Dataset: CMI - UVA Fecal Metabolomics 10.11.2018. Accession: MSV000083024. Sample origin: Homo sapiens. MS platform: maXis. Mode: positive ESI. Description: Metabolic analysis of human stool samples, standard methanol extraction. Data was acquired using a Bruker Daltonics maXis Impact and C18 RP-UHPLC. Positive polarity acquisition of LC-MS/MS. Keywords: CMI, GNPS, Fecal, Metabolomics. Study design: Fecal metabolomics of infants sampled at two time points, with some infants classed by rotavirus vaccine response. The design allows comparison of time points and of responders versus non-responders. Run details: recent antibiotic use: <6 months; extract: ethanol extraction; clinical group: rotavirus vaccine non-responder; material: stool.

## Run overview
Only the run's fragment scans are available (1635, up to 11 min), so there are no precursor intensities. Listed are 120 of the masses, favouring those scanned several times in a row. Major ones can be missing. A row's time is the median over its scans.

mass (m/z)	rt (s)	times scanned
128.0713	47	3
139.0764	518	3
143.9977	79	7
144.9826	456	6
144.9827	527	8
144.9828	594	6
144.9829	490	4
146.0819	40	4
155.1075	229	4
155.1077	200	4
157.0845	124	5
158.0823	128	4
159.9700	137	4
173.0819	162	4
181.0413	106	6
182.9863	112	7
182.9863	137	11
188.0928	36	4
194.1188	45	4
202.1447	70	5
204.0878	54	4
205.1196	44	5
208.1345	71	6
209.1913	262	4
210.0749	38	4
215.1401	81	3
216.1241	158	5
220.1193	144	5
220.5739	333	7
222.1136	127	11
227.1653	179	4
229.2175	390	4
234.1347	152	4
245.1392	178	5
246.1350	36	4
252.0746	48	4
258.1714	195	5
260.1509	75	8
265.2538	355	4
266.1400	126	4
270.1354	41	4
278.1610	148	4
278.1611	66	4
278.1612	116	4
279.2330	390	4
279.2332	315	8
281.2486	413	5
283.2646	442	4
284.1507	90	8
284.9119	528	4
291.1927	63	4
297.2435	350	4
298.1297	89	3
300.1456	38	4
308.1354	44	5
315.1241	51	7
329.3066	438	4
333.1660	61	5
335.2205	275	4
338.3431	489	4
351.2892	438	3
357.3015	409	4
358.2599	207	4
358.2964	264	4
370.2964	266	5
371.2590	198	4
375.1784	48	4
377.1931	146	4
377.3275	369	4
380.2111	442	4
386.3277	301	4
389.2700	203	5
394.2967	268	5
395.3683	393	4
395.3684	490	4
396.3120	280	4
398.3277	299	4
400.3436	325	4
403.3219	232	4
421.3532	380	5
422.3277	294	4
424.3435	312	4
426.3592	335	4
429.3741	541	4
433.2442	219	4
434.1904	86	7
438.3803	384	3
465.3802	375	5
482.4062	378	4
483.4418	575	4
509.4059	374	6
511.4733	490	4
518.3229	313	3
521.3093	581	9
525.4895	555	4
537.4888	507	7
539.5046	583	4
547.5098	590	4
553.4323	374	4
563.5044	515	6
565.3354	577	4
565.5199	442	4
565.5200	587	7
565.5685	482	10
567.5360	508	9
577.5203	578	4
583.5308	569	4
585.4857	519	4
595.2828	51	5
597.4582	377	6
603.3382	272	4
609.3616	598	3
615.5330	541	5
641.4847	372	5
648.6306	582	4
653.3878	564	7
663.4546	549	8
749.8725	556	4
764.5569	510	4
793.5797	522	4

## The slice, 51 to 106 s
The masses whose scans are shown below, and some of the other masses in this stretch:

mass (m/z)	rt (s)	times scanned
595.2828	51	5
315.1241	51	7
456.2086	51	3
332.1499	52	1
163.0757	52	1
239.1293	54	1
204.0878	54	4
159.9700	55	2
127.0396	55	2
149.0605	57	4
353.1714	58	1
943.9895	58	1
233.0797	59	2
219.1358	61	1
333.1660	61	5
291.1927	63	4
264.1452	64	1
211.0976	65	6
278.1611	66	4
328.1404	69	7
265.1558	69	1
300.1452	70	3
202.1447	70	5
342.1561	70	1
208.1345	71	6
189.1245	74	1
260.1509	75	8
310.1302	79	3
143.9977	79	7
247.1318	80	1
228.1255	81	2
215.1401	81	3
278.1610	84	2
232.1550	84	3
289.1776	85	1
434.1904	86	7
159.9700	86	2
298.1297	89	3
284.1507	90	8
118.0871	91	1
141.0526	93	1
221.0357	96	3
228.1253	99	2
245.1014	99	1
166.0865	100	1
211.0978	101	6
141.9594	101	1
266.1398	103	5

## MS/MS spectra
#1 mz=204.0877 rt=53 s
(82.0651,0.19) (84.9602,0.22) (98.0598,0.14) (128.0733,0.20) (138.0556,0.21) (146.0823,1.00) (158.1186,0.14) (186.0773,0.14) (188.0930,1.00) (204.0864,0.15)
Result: Ion formula C8H14NO5+; adduct and structure open.
Peaks:
  204.0864 = C8H14NO5+ (precursor)
  186.0773 = C8H12NO4+ (loss of H2O)
  146.0823 = C6H12NO3+ (loss of C2H2O2)
  138.0556 = C7H8NO2+
  98.0598 = C5H8NO+ (loss of C3H6O4)
  82.0651 = C5H8N+ (loss of C3H6O5)

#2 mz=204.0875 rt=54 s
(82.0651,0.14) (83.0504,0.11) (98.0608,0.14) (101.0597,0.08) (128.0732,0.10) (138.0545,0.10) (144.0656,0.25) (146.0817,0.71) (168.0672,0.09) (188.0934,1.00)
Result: Ion formula C8H14NO5+; adduct and structure open.
Peaks:
  146.0817 = C6H12NO3+ (loss of C2H2O2)
  144.0656 = C6H10NO3+ (loss of C2H4O2)
  138.0545 = C7H8NO2+
  101.0597 = C5H9O2+ (loss of C3H5NO3)
  98.0608 = C5H8NO+ (loss of C3H6O4)
  83.0504 = C5H7O+ (loss of C3H7NO4)
  82.0651 = C5H8N+ (loss of C3H6O5)

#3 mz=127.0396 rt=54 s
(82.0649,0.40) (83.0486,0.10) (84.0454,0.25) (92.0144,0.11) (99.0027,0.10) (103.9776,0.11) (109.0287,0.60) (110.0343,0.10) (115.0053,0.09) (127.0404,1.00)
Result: Ion formula C6H7O3+; adduct and structure open.

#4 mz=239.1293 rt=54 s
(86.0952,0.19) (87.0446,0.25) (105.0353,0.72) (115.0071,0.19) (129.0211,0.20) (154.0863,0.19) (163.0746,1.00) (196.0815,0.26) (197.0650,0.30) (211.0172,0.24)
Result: Low-mass fragments fit 87.0446 C4H7O2+.

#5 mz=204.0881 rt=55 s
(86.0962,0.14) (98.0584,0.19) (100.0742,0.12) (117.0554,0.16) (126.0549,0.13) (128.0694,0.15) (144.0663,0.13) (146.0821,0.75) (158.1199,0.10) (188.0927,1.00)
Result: Ion formula C8H14NO5+; adduct and structure open.

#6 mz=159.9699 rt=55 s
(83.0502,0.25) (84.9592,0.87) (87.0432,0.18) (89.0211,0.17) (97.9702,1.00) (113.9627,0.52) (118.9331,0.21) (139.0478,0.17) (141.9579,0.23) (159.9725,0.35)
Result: Best ion formula, uncertain: C4H2NO4S+. This scan alone may not settle the call. Much of the strong signal is not assigned to this ion.

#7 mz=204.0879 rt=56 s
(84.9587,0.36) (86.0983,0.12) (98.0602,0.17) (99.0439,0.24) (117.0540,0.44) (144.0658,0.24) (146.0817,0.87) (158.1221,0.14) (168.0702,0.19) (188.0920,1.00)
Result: Ion C8H14NO5+, likely [M+H]+ of C8H13NO5; structure open.

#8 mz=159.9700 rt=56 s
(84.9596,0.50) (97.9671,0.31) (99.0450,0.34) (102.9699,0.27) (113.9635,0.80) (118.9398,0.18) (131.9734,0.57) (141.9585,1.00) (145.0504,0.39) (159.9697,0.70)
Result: Best ion formula, uncertain: C4H2NO4S+. This scan alone may not settle the call. Much of the strong signal is not assigned to this ion.

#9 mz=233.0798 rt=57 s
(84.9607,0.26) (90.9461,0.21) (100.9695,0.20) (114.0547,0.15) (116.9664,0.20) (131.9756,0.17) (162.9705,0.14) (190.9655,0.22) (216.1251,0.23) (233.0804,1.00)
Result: Best ion formula, uncertain: C11H14NaO4+. This ion alone may not settle the call. Much of the strong signal is not assigned to this ion.

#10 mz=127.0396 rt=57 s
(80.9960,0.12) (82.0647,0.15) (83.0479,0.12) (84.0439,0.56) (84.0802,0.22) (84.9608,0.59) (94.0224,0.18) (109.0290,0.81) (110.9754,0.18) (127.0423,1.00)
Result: Neutral losses: H2O to 109.0290. Low-mass fragments fit 109.0290 C6H5O2+.

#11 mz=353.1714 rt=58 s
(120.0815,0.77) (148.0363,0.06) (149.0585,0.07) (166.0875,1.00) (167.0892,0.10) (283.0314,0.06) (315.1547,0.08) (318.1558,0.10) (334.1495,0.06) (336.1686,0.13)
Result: Best ion formula, uncertain: C17H25N2O6+. Likely class: Carboxylic acids and derivatives.
Peaks:
  336.1686 = C17H24N2O5+•
  315.1547 = C14H23N2O6+ (loss of C3H2)
  166.0875 = C9H12NO2+ (loss of C8H13NO4)
  120.0815 = C8H10N+

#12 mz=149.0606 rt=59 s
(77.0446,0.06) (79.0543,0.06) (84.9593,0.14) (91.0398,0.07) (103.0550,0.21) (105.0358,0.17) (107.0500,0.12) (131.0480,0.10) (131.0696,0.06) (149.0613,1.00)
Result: Neutral losses: C2H2O to 107.0500, CH2O2 to 103.0550. Low-mass fragments fit 107.0500 C7H7O+, 103.0550 C8H7+, 79.0543 C6H7+.

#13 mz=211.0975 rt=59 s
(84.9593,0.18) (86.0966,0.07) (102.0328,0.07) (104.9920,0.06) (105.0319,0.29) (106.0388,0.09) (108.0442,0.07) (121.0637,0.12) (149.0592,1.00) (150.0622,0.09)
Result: Ion formula C11H15O4+; adduct and structure open. This scan alone may not settle the call.

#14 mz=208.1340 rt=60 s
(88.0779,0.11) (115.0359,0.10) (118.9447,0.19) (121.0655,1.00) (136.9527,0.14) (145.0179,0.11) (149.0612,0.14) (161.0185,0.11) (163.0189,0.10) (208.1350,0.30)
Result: Ion formula C12H18NO2+; adduct and structure open.
Peaks:
  208.1350 = C12H18NO2+ (precursor)
  149.0612 = C9H9O2+ (loss of C3H9N)
  121.0655 = C8H9O+ (loss of C4H9NO)

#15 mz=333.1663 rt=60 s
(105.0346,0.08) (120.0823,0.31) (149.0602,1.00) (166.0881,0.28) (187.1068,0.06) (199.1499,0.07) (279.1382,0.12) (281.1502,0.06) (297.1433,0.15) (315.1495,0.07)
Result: Best ion formula, uncertain: C14H25N2O7+. This ion alone may not settle the call.
Peaks:
  149.0602 = C9H9O2+
  105.0346 = C7H5O+

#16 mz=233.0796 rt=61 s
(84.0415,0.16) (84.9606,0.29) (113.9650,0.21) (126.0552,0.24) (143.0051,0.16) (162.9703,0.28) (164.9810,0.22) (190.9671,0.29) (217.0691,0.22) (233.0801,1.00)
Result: Ion formula C11H14NaO4+; adduct and structure open. This ion alone may not settle the call. Much of the strong signal is not assigned to this ion.

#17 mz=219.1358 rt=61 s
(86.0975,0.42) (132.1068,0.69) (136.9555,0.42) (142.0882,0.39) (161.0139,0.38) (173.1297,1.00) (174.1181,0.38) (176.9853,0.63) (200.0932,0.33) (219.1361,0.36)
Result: Ion formula C9H19N2O4+; adduct and structure open. This scan alone may not settle the call. Much of the strong signal is not assigned to this ion.

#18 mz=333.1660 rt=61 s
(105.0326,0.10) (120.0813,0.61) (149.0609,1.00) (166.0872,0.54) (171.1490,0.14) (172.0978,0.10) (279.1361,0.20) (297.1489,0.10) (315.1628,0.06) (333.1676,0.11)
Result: Best ion formula, uncertain: C14H25N2O7+. This ion alone may not settle the call.
Peaks:
  333.1676 = C14H25N2O7+ (precursor)
  279.1361 = C14H19N2O4+ (loss of 3 H2O)
  172.0978 = C8H14NO3+ (loss of C6H11NO4)
  171.1490 = C9H19N2O+ (loss of C5H6O6)
  166.0872 = C9H12NO2+ (loss of C5H13NO5)
  149.0609 = C9H9O2+
  120.0813 = C8H10N+

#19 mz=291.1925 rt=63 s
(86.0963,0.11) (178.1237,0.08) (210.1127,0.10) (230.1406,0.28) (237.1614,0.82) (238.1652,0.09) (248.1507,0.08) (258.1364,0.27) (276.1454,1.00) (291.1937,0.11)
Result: Ion C13H27N2O5+, likely [M+H]+ of C13H26N2O5; structure open. This scan alone may not settle the call.
Peaks:
  291.1937 = C13H27N2O5+ (precursor)
  248.1507 = C11H22NO5+ (loss of C2H5N)
  237.1614 = C13H21N2O2+ (loss of 3 H2O)
  230.1406 = C11H20NO4+ (loss of C2H7NO)
  210.1127 = C11H16NO3+
  178.1237 = C11H16NO+
  86.0963 = C5H12N+

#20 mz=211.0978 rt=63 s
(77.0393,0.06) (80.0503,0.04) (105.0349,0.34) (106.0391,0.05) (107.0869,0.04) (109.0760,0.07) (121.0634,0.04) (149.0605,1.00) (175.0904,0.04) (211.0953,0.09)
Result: Ion C11H15O4+, likely [M+H]+ of C11H14O4; structure open. Likely class: Benzene and substituted derivatives.
Structure candidates for C11H14O4 [M+H]+, most likely first:
  2-(2-Hydroxyethoxy)ethyl benzoate, O=C(OCCOCCO)c1ccccc1 0.38
  2-(methoxymethoxy)ethyl benzoate, COCOCCOC(=O)c1ccccc1 0.18
  not listed 0.44
Peaks:
  211.0953 = C11H15O4+ (precursor)
  149.0605 = C9H9O2+ (loss of C2H6O2)
  77.0393 = C6H5+ (loss of C5H10O4)

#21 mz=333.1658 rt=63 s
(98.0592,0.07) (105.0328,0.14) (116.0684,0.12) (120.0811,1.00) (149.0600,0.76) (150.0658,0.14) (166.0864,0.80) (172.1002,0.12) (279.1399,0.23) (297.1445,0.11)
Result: Neutral losses: 2 H2O to 297.1445. Low-mass fragments fit 120.0811 C8H10N+.

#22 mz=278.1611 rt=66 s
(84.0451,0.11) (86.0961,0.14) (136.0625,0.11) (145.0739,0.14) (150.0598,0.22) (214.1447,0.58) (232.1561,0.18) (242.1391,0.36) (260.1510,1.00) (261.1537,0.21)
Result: Ion C12H24NO6+, likely [M+H]+ of C12H23NO6; structure open.
Peaks:
  260.1510 = C12H22NO5+ (loss of H2O)
  242.1391 = C12H20NO4+ (loss of 2 H2O)
  232.1561 = C11H22NO4+ (loss of CH2O2)
  214.1447 = C11H20NO3+ (loss of CH2O2 + H2O)
  86.0961 = C5H12N+ (loss of C7H12O6)
  84.0451 = C4H6NO+ (loss of C8H18O5)

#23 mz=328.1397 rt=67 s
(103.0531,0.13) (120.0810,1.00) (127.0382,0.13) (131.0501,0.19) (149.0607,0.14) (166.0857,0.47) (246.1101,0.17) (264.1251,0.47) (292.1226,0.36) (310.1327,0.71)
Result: Ion C15H22NO7+, likely [M+H]+ of C15H21NO7; structure open.
Peaks:
  264.1251 = C14H18NO4+ (loss of CH2O2 + H2O)
  149.0607 = C9H9O2+ (loss of C6H13NO5)
  131.0501 = C9H7O+ (loss of C6H15NO6)
  120.0810 = C8H10N+

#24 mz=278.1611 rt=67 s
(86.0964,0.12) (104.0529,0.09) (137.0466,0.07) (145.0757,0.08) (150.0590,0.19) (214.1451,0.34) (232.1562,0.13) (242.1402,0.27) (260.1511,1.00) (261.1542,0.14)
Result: Ion C12H24NO6+, likely [M+H]+ of C12H23NO6; structure open.
Peaks:
  260.1511 = C12H22NO5+ (loss of H2O)
  242.1402 = C12H20NO4+ (loss of 2 H2O)
  232.1562 = C11H22NO4+ (loss of CH2O2)
  214.1451 = C11H20NO3+ (loss of CH2O2 + H2O)
  86.0964 = C5H12N+ (loss of C7H12O6)

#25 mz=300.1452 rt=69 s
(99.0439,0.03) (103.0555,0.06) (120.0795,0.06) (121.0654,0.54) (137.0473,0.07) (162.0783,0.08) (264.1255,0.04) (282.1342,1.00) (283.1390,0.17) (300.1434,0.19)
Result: Elutes with scan 22, and the two masses fit one molecule, C12H23NO6, as [M+H]+ there and [M+Na]+ here. Going by this scan only: Ion C14H22NO6+, likely [M+H]+ of C14H21NO6; structure open.
Structure candidates for C14H21NO6 [M+H]+, most likely first:
  Oc1ccc(CCNCC2(O)OCC(O)C(O)C2O)cc1 (in silico) 0.06
  OCC1OC(O)(CNCCc2ccc(O)cc2)C(O)C1O (in silico) 0.05
  not listed 0.89
Peaks:
  300.1434 = C14H22NO6+ (precursor)
  282.1342 = C14H20NO5+ (loss of H2O)
  121.0654 = C8H9O+ (loss of C6H13NO5)
  103.0555 = C8H7+ (loss of C6H15NO6)

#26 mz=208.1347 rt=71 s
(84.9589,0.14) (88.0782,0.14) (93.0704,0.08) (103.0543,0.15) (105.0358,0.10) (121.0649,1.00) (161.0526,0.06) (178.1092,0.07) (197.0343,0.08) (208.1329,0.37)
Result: Ion formula C12H18NO2+; adduct and structure open.
Peaks:
  208.1329 = C12H18NO2+ (precursor)
  121.0649 = C8H9O+ (loss of C4H9NO)
  103.0543 = C8H7+ (loss of C4H11NO2)
  93.0704 = C7H9+ (loss of C5H9NO2)

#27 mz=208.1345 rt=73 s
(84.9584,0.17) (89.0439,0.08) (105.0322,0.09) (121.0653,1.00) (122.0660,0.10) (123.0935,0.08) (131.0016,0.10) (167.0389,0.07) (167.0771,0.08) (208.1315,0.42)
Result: Ion formula C12H18NO2+; adduct and structure open.
Peaks:
  208.1315 = C12H18NO2+ (precursor)
  121.0653 = C8H9O+ (loss of C4H9NO)

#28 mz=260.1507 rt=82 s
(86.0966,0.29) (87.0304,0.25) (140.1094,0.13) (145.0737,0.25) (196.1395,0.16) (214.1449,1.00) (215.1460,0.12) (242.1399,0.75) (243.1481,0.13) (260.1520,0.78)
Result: Ion formula C12H22NO5+; adduct and structure open.
Peaks:
  260.1520 = C12H22NO5+ (precursor)
  242.1399 = C12H20NO4+ (loss of H2O)
  214.1449 = C11H20NO3+ (loss of CH2O2)
  86.0966 = C5H12N+ (loss of C7H10O5)

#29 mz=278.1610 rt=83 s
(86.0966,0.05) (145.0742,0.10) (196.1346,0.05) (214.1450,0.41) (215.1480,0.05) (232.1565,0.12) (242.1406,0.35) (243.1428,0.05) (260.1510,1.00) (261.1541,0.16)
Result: Ion C12H24NO6+, likely [M+H]+ of C12H23NO6; structure open.
Peaks:
  260.1510 = C12H22NO5+ (loss of H2O)
  242.1406 = C12H20NO4+ (loss of 2 H2O)
  232.1565 = C11H22NO4+ (loss of CH2O2)
  214.1450 = C11H20NO3+ (loss of CH2O2 + H2O)
  196.1346 = C11H18NO2+
  86.0966 = C5H12N+ (loss of C7H12O6)

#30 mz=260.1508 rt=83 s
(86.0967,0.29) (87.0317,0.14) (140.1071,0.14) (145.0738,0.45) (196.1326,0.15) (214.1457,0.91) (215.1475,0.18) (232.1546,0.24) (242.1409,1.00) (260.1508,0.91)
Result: Ion formula C12H22NO5+; adduct and structure open. Likely class: Carboxylic acids and derivatives.
Peaks:
  260.1508 = C12H22NO5+ (precursor)
  242.1409 = C12H20NO4+ (loss of H2O)
  232.1546 = C11H22NO4+ (loss of CO)
  214.1457 = C11H20NO3+ (loss of CH2O2)
  140.1071 = C8H14NO+ (loss of C4H8O4)
  86.0967 = C5H12N+ (loss of C7H10O5)

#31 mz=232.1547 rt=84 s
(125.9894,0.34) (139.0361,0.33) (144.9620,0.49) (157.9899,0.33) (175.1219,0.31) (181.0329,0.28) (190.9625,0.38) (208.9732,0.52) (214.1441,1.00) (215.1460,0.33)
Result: Best ion formula, uncertain: C11H22NO4+. Much of the strong signal is not assigned to this ion.

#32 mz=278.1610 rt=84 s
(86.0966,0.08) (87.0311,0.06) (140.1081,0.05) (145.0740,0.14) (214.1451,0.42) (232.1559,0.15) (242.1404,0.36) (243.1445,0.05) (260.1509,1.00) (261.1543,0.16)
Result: Ion C12H24NO6+, likely [M+H]+ of C12H23NO6; structure open.
Peaks:
  260.1509 = C12H22NO5+ (loss of H2O)
  242.1404 = C12H20NO4+ (loss of 2 H2O)
  232.1559 = C11H22NO4+ (loss of CH2O2)
  214.1451 = C11H20NO3+ (loss of CH2O2 + H2O)
  140.1081 = C8H14NO+ (loss of C4H10O5)
  86.0966 = C5H12N+ (loss of C7H12O6)

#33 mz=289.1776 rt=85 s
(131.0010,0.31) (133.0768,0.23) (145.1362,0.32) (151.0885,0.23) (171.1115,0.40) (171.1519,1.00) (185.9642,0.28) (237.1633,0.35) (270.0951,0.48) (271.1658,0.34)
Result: Neutral losses: H2O to 271.1658.

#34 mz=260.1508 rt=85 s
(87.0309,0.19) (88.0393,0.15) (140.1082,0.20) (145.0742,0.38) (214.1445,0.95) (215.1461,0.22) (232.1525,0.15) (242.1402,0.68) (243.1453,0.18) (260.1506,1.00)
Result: Ion formula C12H22NO5+; adduct and structure open. Likely class: Carboxylic acids and derivatives.
Peaks:
  260.1506 = C12H22NO5+ (precursor)
  242.1402 = C12H20NO4+ (loss of H2O)
  214.1445 = C11H20NO3+ (loss of CH2O2)
  140.1082 = C8H14NO+ (loss of C4H8O4)
  88.0393 = C3H6NO2+ (loss of C9H16O3)

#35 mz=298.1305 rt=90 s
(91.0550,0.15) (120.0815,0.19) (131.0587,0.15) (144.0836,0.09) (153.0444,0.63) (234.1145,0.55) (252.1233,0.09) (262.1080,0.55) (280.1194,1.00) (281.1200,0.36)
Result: Ion C14H20NO6+, likely [M+H]+ of C14H19NO6; structure open.
Structure candidates for C14H19NO6 [M+H]+, most likely first:
  O=C(O)C(Cc1ccccc1)NCC1(O)OCC(O)C1O 0.22
  O=C(O)C(Cc1ccccc1)NCC(=O)C(O)C(O)CO 0.10
  not listed 0.68
Peaks:
  280.1194 = C14H18NO5+ (loss of H2O)
  262.1080 = C14H16NO4+ (loss of 2 H2O)
  252.1233 = C13H18NO4+ (loss of CH2O2)
  234.1145 = C13H16NO3+ (loss of CH2O2 + H2O)
  120.0815 = C8H10N+ (loss of C6H10O6)
  91.0550 = C7H7+

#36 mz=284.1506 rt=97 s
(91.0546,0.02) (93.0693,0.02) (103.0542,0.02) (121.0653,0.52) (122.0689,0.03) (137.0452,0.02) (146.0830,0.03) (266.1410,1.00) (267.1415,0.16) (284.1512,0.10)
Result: Ion C14H22NO5+, likely [M+H]+ of C14H21NO5; structure open.
Peaks:
  284.1512 = C14H22NO5+ (precursor)
  266.1410 = C14H20NO4+ (loss of H2O)
  121.0653 = C8H9O+ (loss of C6H13NO4)

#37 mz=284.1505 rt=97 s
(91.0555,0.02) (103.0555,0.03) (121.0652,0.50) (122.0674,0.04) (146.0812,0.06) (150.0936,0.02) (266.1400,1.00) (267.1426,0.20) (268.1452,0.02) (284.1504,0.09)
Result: Ion C14H22NO5+, likely [M+H]+ of C14H21NO5; structure open.
Peaks:
  284.1504 = C14H22NO5+ (precursor)
  266.1400 = C14H20NO4+ (loss of H2O)
  146.0812 = C6H12NO3+ (loss of C8H10O2)
  121.0652 = C8H9O+ (loss of C6H13NO4)

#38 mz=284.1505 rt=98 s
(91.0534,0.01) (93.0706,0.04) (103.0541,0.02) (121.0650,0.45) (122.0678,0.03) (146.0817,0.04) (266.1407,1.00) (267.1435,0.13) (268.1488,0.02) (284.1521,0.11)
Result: Ion C14H22NO5+, likely [M+H]+ of C14H21NO5; structure open.
Peaks:
  284.1521 = C14H22NO5+ (precursor)
  266.1407 = C14H20NO4+ (loss of H2O)
  146.0817 = C6H12NO3+ (loss of C8H10O2)
  121.0650 = C8H9O+ (loss of C6H13NO4)

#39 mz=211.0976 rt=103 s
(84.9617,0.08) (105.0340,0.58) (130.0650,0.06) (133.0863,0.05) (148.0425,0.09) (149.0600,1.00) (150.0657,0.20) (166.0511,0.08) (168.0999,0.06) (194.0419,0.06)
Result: Ion C11H15O4+, likely [M+H]+ of C11H14O4; structure open. Likely class: Benzene and substituted derivatives.
Structure candidates for C11H14O4 [M+H]+, most likely first:
  2-(2-Hydroxyethoxy)ethyl benzoate, O=C(OCCOCCO)c1ccccc1 0.38
  2-(methoxymethoxy)ethyl benzoate, COCOCCOC(=O)c1ccccc1 0.14
  not listed 0.48
Peaks:
  149.0600 = C9H9O2+ (loss of C2H6O2)
  105.0340 = C7H5O+ (loss of C4H10O3)

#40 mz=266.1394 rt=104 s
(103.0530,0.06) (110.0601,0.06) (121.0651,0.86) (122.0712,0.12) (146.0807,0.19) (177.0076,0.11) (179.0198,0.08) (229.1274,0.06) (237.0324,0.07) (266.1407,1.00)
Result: Ion formula C14H20NO4+; adduct and structure open.
Peaks:
  266.1407 = C14H20NO4+ (precursor)
  146.0807 = C6H12NO3+ (loss of C8H8O)
  121.0651 = C8H9O+ (loss of C6H11NO3)
  110.0601 = C6H8NO+ (loss of C8H12O3)

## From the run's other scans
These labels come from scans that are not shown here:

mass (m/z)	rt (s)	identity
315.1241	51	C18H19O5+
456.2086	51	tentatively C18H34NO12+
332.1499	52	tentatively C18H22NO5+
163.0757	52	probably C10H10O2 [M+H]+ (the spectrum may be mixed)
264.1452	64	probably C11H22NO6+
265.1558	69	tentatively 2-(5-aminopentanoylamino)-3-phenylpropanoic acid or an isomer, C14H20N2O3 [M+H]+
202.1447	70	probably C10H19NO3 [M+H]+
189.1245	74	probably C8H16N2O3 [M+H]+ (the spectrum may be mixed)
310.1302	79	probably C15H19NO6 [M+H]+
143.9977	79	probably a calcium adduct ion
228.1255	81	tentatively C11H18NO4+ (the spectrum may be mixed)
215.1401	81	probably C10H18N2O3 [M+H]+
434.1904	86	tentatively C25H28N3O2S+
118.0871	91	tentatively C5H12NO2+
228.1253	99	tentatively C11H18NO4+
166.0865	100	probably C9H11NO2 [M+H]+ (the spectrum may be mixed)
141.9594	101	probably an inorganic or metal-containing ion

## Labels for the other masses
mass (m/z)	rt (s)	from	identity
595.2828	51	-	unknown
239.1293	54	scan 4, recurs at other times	unknown (perhaps background, or a peak's tail)
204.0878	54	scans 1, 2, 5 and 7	probably C8H13NO5 [M+H]+
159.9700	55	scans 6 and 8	tentatively C4H2NO4S+ (the spectrum may be mixed)
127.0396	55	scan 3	probably C6H7O3+
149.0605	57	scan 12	unknown
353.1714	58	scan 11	tentatively C17H25N2O6+
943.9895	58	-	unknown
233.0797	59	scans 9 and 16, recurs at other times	tentatively C11H14NaO4+ (the spectrum may be mixed) (perhaps background, or a peak's tail)
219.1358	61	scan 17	probably C9H19N2O4+ (the spectrum may be mixed)
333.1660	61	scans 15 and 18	tentatively C14H25N2O7+
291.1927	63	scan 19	probably C13H26N2O5 [M+H]+
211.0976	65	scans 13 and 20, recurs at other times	probably C11H14O4 [M+H]+ (perhaps background, or a peak's tail)
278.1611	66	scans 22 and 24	probably C12H23NO6 [M+H]+
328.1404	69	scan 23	probably C15H21NO7 [M+H]+
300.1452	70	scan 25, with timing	probably C14H21NO6 [M+H]+, though it may just be [M+Na]+ of the molecule that gives 278.1611 (C12H23NO6)
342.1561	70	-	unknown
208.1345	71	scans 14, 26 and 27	C12H18NO2+
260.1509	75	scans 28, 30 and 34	C12H22NO5+
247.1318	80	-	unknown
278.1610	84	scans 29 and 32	probably C12H23NO6 [M+H]+
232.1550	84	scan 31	tentatively C11H22NO4+ (the spectrum may be mixed)
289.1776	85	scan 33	unknown
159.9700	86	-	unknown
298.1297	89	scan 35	probably C14H19NO6 [M+H]+
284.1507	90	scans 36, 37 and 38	probably C14H21NO5 [M+H]+
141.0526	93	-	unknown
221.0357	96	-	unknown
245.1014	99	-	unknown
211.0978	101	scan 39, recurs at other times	probably C11H14O4 [M+H]+ (perhaps background, or a peak's tail)
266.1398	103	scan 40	C14H20NO4+